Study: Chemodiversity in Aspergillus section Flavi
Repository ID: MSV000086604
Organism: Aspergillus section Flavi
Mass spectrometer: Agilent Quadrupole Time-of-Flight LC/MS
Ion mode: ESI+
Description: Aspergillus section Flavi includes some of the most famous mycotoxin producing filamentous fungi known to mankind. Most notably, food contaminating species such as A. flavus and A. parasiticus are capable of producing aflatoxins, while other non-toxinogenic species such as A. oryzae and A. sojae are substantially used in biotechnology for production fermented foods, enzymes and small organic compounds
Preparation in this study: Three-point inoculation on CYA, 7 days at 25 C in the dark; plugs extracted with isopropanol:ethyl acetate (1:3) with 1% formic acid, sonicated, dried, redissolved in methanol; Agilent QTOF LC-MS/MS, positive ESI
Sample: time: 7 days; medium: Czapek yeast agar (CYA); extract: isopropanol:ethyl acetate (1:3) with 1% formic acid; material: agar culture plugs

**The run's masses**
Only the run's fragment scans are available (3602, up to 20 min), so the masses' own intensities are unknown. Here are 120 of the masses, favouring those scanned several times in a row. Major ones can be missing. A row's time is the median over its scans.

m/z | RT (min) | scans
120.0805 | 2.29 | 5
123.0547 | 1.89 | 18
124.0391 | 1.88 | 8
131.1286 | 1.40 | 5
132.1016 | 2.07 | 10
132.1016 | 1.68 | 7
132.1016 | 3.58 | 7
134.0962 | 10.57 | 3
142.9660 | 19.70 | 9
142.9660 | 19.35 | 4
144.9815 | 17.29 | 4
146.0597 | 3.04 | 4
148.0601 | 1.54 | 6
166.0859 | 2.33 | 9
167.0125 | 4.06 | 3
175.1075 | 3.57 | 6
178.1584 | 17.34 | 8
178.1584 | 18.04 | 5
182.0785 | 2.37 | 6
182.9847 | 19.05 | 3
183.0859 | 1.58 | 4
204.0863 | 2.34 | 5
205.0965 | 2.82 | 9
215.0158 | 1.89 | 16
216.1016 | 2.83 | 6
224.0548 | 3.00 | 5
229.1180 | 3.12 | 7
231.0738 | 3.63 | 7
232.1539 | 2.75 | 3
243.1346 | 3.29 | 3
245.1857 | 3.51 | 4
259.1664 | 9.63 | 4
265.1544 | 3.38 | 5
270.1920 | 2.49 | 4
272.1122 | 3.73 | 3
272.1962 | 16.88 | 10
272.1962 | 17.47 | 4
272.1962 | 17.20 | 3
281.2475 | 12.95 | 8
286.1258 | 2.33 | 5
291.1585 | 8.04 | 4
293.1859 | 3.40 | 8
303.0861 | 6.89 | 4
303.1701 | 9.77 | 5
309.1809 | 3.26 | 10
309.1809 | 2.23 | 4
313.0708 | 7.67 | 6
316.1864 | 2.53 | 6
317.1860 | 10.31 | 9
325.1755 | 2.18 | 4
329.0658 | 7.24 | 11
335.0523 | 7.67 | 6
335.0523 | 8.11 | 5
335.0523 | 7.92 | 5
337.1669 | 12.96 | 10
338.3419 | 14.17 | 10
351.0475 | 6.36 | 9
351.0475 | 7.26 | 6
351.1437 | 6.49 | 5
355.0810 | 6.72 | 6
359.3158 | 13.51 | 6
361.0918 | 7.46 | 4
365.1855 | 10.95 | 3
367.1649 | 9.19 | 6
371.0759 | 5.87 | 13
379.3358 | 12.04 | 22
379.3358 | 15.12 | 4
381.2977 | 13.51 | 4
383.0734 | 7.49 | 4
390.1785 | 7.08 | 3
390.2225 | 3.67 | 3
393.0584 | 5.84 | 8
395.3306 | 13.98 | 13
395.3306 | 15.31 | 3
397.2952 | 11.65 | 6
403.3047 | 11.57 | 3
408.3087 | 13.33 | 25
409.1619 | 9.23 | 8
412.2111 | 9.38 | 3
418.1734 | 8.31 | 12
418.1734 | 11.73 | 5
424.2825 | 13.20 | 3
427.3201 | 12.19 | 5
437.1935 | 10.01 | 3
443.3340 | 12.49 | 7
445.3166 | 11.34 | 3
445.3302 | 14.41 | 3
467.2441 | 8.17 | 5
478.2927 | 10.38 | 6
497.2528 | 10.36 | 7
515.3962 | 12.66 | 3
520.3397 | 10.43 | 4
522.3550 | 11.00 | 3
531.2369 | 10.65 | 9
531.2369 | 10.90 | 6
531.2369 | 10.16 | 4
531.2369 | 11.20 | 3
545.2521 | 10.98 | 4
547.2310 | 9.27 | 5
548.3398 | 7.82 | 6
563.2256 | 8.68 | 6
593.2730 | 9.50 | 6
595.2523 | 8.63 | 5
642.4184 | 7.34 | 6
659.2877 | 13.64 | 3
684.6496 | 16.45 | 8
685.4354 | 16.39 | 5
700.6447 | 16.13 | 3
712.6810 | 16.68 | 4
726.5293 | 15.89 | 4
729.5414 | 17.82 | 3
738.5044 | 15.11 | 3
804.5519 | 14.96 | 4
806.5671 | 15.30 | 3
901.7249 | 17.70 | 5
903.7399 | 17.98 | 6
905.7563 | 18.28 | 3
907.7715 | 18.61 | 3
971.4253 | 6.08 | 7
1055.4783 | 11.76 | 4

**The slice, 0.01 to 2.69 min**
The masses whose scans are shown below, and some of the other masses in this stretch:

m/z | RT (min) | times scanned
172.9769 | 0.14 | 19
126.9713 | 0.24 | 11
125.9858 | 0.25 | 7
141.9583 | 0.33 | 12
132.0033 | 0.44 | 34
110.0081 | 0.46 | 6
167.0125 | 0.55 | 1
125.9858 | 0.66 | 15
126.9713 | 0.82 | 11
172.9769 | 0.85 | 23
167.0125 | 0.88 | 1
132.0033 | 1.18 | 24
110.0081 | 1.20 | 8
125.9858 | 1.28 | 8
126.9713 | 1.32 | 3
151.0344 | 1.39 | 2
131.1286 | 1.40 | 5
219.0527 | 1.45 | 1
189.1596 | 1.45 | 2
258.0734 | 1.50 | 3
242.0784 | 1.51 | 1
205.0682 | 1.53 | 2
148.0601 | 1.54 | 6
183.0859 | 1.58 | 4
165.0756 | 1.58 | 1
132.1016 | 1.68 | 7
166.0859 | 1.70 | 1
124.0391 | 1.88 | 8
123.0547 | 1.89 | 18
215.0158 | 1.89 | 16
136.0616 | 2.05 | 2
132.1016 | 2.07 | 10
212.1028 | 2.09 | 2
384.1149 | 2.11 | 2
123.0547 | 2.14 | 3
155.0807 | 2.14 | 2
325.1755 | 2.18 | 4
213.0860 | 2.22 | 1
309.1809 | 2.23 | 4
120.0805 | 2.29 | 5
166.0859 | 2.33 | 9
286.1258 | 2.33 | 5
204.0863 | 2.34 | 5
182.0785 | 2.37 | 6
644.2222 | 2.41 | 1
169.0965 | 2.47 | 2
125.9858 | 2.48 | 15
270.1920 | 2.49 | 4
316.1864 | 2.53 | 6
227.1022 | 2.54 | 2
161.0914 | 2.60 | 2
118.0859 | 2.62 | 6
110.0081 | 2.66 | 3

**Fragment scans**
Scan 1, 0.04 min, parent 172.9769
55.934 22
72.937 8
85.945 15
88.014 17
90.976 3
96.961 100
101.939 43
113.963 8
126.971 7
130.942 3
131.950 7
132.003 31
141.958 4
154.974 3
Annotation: Likely inorganic or metal-containing ion. Estimated probability 0.80.

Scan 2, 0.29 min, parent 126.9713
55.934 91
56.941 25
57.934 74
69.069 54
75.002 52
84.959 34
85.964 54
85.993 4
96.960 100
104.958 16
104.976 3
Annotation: Likely inorganic or metal-containing ion. Estimated probability 0.80.

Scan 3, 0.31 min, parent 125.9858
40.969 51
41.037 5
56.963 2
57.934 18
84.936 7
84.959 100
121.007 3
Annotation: Likely inorganic or metal-containing ion. A better scan would help confirm this. Estimated probability 0.78.

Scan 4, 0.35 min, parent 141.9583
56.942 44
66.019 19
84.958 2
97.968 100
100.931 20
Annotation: Likely inorganic or metal-containing ion. Estimated probability 0.80.

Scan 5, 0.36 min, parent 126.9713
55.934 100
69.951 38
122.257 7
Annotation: Ion formula probably C3H5Cl2O+. A better scan would help confirm this. Much of the strong signal is not assigned to this ion.

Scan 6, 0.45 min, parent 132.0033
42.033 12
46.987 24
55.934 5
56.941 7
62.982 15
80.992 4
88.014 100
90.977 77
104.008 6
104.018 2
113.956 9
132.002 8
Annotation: Likely inorganic or metal-containing ion. A better scan would help confirm this. Estimated probability 0.78.

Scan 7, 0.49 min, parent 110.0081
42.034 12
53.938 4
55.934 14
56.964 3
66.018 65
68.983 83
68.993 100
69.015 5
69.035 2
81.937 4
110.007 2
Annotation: Ion formula probably CH4NO5+. Much of the strong signal is not assigned to this ion.

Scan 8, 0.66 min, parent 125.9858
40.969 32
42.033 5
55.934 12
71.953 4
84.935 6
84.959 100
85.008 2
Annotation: Likely inorganic or metal-containing ion. Estimated probability 0.80.

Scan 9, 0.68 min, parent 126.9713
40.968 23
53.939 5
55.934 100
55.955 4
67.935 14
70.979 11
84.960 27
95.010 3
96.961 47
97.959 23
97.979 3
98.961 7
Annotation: Ion formula probably C3H5Cl2O+. A better scan would help confirm this. Much of the strong signal is not assigned to this ion.

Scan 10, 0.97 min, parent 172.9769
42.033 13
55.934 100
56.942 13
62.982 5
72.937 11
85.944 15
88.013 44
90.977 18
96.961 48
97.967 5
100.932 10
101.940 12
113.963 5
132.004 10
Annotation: Likely inorganic or metal-containing ion. Estimated probability 0.80.

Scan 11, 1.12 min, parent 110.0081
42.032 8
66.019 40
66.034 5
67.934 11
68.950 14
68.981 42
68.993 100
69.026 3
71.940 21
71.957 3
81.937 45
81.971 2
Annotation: Ion formula probably CH4NO5+. Much of the strong signal is not assigned to this ion.

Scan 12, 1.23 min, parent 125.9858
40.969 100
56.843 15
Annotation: Likely inorganic or metal-containing ion. A better scan would help confirm this. Estimated probability 0.78.

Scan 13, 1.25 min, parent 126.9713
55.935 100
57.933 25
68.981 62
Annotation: Ion formula probably C3H5Cl2O+. A better scan would help confirm this. Much of the strong signal is not assigned to this ion.

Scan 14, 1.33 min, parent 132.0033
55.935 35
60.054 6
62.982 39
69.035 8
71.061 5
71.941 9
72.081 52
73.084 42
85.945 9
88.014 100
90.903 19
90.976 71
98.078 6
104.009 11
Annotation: Likely inorganic or metal-containing ion. A better scan would help confirm this. Estimated probability 0.78.

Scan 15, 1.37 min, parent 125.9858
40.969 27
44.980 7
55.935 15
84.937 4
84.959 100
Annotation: Likely inorganic or metal-containing ion. Estimated probability 0.80.

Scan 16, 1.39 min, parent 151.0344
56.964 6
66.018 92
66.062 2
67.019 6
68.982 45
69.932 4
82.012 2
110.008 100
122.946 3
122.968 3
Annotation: Ion formula probably C3H7N2O5+. This ion alone may not settle the call. Estimated probability 0.71.
Assigned peaks: 110.008 CH4NO5+

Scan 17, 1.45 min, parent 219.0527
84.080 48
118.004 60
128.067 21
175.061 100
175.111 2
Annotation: Ion formula probably C8H12ClN2O3+. A better scan would help confirm this.

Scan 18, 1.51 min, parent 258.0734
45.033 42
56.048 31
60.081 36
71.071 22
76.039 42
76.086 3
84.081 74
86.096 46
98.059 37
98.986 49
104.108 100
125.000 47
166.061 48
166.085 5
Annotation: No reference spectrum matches. Formula: undetermined. Low-mass fragments fit 104.108 C5H14NO+, 86.096 C5H12N+, 84.081 C5H10N+, 76.039 C2H6NO2+, 60.081 C3H10N+, 45.033 C2H5O+. Often a marker: 104.108 (choline), 86.096 (leucine or isoleucine immonium), 84.081 (lysine or pipecolate immonium); isomers are possible.

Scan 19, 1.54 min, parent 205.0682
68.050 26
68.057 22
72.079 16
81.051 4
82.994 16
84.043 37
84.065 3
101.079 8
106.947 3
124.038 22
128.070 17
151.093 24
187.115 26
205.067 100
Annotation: Ion formula probably C6H14NaO6+. A better scan would help confirm this. Much of the strong signal is not assigned to this ion.

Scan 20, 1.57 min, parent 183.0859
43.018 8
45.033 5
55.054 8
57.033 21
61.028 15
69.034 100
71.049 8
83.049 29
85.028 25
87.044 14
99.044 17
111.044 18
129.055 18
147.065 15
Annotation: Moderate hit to Mannitol, OCC(O)C(O)C(O)C(O)CO; C6H14O6 as [M+H]+. The formula is firmer than the structure. Regioisomers cannot be ruled out by MS2. (Organic oxygen compounds > Organooxygen compounds).
Assigned peaks: 147.065 C6H11O4+; 129.055 C6H9O3+; 111.044 C6H7O2+; 99.044 C5H7O2+; 87.044 C4H7O2+; 85.028 C4H5O2+; 83.049 C5H7O+; 71.049 C4H7O+; 69.034 C4H5O+; 61.028 C2H5O2+; 57.033 C3H5O+; 55.054 C4H7+

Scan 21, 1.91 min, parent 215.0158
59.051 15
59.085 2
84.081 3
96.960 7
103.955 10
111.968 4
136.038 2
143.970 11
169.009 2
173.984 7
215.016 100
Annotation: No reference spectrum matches. Formula: undetermined. Mass differences fit CH2O2 to 169.009.

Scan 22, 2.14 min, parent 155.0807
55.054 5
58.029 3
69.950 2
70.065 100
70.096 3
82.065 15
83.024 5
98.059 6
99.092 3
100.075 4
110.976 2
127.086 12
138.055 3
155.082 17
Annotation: Likely Cyclo-prolylglycine, O=C1NCC(=O)N2CCCC12 or a close isomer (C7H10N2O2, [M+H]+). Estimated probability 0.87. Class: Carboxylic acids and derivatives.
Assigned peaks: 155.082 precursor; 127.086 C6H11N2O+; 100.075 C5H10NO+; 98.059 C5H8NO+; 83.024 C3H3N2O+; 82.065 C5H8N+; 70.065 C4H8N+; 55.054 C4H7+

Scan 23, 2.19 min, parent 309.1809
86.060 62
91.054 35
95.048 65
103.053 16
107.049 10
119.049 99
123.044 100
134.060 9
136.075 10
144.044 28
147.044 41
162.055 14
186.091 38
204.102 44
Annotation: Ion C16H25N2O4+, likely [M]+ of C16H25N2O4; structure open. Estimated probability 0.88. Class: Carboxylic acids and derivatives. A better scan would help confirm this.
Assigned peaks: 204.102 C12H14NO2+; 162.055 C9H8NO2+; 147.044 C9H7O2+; 144.044 C9H6NO+; 136.075 C8H10NO+; 134.060 C8H8NO+; 123.044 C7H7O2+; 119.049 C8H7O+; 107.049 C7H7O+; 103.053 C8H7+; 95.048 C6H7O+; 91.054 C7H7+; 86.060 C4H8NO+
Possible structures for C16H25N2O4 [M]+ (probability): C[N+](C)(C)CCCC(=O)NC(Cc1ccc(O)cc1)C(=O)O (in silico), p=21%; not listed, p=79%

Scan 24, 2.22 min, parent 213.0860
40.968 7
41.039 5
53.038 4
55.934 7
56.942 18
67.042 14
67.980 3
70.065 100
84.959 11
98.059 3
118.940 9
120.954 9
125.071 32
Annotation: Ion formula probably C9H13N2O4+. A better scan would help confirm this. Estimated probability 0.82.
Assigned peaks: 125.071 C6H9N2O+; 70.065 C4H8N+; 53.038 C4H5+; 41.039 C3H5+

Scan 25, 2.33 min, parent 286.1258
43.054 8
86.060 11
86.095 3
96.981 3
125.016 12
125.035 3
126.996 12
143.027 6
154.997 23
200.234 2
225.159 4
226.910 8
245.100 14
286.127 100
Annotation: Ion formula C11H21NNaO6+; adduct and structure open. This ion alone may not settle the call.

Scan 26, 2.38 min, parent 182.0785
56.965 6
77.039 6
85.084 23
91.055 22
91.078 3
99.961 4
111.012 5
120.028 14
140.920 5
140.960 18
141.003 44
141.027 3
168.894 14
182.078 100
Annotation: Ion formula probably C7H13NNaO3+. A better scan would help confirm this.

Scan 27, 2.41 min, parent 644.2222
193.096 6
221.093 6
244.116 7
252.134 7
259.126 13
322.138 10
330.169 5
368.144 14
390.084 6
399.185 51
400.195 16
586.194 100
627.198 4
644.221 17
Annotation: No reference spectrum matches. Formula: undetermined.

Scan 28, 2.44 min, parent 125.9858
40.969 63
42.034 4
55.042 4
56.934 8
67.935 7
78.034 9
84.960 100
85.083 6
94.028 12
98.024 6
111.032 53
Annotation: Likely inorganic or metal-containing ion. Estimated probability 0.80.

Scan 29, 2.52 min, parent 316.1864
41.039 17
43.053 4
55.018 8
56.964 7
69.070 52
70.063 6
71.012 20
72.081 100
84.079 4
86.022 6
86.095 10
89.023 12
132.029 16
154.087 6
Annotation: Ion C14H26N3O5+, likely [M+H]+ of C14H25N3O5; structure open. Estimated probability 0.88. Class: Carboxylic acids and derivatives.
Assigned peaks: 132.029 C4H6NO4+; 89.023 C3H5O3+; 86.095 C5H12N+; 72.081 C4H10N+; 71.012 C3H3O2+; 69.070 C5H9+; 55.018 C3H3O+; 41.039 C3H5+
Possible structures for C14H25N3O5 [M+H]+ (probability): CC(C)CC(NC(=O)C1OC1C(=O)O)C(=O)NCCCCN, p=44%; CCC(C)C(NC(=O)C1OC1C(=O)O)C(=O)NCCCCN, p=26%; not listed, p=30%

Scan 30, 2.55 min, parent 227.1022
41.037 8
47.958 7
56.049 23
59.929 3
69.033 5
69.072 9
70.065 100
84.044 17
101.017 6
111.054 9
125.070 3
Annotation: Ion C10H15N2O4+, likely [M+H]+ of C10H14N2O4; structure open. Estimated probability 0.91. Class: Carboxylic acids and derivatives.
Assigned peaks: 111.054 C5H7N2O+; 84.044 C4H6NO+; 70.065 C4H8N+; 69.033 C4H5O+; 56.049 C3H6N+
Possible structures for C10H14N2O4 [M+H]+ (probability): Cyclo(Pro-Glu), O=C(O)CCC1NC(=O)C2CCCN2C1=O, p=42%; not listed, p=58%

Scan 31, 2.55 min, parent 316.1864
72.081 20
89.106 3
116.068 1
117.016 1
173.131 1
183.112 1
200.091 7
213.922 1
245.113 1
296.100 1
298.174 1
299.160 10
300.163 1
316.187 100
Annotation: Ion C14H26N3O5+, likely [M+H]+ of C14H25N3O5; structure open. Estimated probability 0.96. Class: Carboxylic acids and derivatives.
Assigned peaks: 316.187 precursor; 299.160 C14H23N2O5+; 200.091 C9H14NO4+; 183.112 C9H15N2O2+; 173.131 C13H17+; 89.106 C4H13N2+; 72.081 C4H10N+
Possible structures for C14H25N3O5 [M+H]+ (probability): CC(C)CC(NC(=O)C1OC1C(=O)O)C(=O)NCCCCN, p=37%; CCC(C)C(NC(=O)C1OC1C(=O)O)C(=O)NCCCCN, p=11%; not listed, p=52%

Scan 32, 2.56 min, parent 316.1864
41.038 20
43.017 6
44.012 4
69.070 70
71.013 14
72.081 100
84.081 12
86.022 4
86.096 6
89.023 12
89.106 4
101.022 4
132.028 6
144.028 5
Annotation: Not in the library, but it fragments like a known compound (CC(C)CCNC(=O)C(CC(C)C)NC(=O)C1OC1C(=O)O) offset by +0.9952 = +N -CH. So [M+H]+ of C14H25N3O5. Treat the relationship as a lead only.
Assigned peaks: 144.028 C5H6NO4+; 132.028 C4H6NO4+; 89.106 C4H13N2+; 89.023 C3H5O3+; 86.096 C5H12N+; 84.081 C5H10N+; 72.081 C4H10N+; 71.013 C3H3O2+; 69.070 C5H9+; 43.017 C2H3O+; 41.038 C3H5+

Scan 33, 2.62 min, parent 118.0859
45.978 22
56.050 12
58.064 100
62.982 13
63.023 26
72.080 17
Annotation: Ion formula C5H12NO2+; adduct and structure open. Estimated probability 1.00. Class: Carboxylic acids and derivatives. May be an in-source fragment.
Assigned peaks: 72.080 C4H10N+; 58.064 C3H8N+; 56.050 C3H6N+

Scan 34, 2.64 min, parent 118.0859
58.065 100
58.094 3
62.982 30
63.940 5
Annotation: Ion formula C5H12NO2+; adduct and structure open. May be an in-source fragment. Estimated probability 0.99.
Assigned peaks: 58.065 C3H8N+

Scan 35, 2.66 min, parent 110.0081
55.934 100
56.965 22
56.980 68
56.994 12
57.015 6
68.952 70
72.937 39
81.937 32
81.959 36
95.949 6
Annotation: Likely inorganic or metal-containing ion. Estimated probability 0.65.

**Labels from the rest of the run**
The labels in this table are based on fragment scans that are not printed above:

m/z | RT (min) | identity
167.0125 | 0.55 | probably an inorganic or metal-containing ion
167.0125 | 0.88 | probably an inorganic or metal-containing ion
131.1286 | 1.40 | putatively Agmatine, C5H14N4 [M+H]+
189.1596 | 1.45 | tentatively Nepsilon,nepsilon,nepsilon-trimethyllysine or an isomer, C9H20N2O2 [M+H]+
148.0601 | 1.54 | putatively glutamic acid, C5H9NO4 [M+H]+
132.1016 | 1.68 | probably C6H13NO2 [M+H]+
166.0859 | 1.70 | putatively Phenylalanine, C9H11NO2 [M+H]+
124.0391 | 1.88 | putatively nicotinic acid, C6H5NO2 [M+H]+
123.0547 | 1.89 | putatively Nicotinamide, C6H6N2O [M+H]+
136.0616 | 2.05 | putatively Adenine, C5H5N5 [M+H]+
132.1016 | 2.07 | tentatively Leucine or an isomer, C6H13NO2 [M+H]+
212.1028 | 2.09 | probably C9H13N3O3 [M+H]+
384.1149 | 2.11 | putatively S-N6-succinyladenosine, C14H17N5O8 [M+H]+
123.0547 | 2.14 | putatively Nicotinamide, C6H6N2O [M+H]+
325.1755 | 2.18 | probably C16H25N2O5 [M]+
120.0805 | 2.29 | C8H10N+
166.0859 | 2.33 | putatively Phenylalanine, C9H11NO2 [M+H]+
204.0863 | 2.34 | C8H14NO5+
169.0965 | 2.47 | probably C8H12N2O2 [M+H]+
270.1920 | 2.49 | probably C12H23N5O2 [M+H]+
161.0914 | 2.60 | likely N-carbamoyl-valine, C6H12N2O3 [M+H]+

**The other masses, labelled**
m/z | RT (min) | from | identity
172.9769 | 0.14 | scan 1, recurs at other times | probably an inorganic or metal-containing ion (perhaps background, or a peak's tail)
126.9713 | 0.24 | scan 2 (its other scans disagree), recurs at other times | probably an inorganic or metal-containing ion (perhaps background, or a peak's tail)
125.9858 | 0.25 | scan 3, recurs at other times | probably an inorganic or metal-containing ion (perhaps background, or a peak's tail)
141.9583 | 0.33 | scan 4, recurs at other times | probably an inorganic or metal-containing ion (perhaps background, or a peak's tail)
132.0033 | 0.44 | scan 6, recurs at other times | probably an inorganic or metal-containing ion (perhaps background, or a peak's tail)
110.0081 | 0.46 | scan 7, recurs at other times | tentatively CH4NO5+ (the spectrum may be mixed) (perhaps background, or a peak's tail)
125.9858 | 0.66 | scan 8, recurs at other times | probably an inorganic or metal-containing ion (perhaps background, or a peak's tail)
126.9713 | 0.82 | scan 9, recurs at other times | tentatively C3H5Cl2O+ (the spectrum may be mixed) (perhaps background, or a peak's tail)
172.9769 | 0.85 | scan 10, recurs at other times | probably an inorganic or metal-containing ion (perhaps background, or a peak's tail)
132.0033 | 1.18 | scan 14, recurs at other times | probably an inorganic or metal-containing ion (perhaps background, or a peak's tail)
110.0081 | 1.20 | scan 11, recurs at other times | tentatively CH4NO5+ (the spectrum may be mixed) (perhaps background, or a peak's tail)
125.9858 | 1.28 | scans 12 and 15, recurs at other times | probably an inorganic or metal-containing ion (perhaps background, or a peak's tail)
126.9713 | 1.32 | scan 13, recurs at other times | tentatively C3H5Cl2O+ (the spectrum may be mixed) (perhaps background, or a peak's tail)
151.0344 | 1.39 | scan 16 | tentatively C3H7N2O5+
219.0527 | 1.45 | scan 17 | tentatively C8H12ClN2O3+
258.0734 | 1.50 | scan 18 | no label
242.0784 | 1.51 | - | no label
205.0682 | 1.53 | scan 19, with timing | probably [M+Na]+ of the molecule that gives 183.0859 (tentatively Mannitol or an isomer)
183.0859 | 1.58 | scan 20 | tentatively Mannitol or an isomer, C6H14O6 [M+H]+
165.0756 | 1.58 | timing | probably [M+H-H2O]+ of the molecule that gives 183.0859 (tentatively Mannitol or an isomer)
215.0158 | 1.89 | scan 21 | no label
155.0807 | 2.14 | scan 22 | likely Cyclo-prolylglycine or an isomer, C7H10N2O2 [M+H]+
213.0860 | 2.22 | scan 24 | tentatively C9H13N2O4+
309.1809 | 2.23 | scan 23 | probably C16H25N2O4 [M]+
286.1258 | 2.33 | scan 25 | probably C11H21NNaO6+
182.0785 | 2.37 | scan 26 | tentatively C7H13NNaO3+
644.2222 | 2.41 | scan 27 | no label
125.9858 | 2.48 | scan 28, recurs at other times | probably an inorganic or metal-containing ion (perhaps background, or a peak's tail)
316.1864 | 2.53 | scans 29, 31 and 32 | probably C14H25N3O5 [M+H]+
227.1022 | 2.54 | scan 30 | probably C10H14N2O4 [M+H]+
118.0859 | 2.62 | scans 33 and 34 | C5H12NO2+
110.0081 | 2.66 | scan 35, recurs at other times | probably an inorganic or metal-containing ion (perhaps background, or a peak's tail)

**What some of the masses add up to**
- At 1.58 min, 3 masses probably come from one molecule, tentatively Mannitol or an isomer (C6H14O6): 183.0859 [M+H]+, 205.0682 [M+Na]+ and 165.0756 [M+H-H2O]+.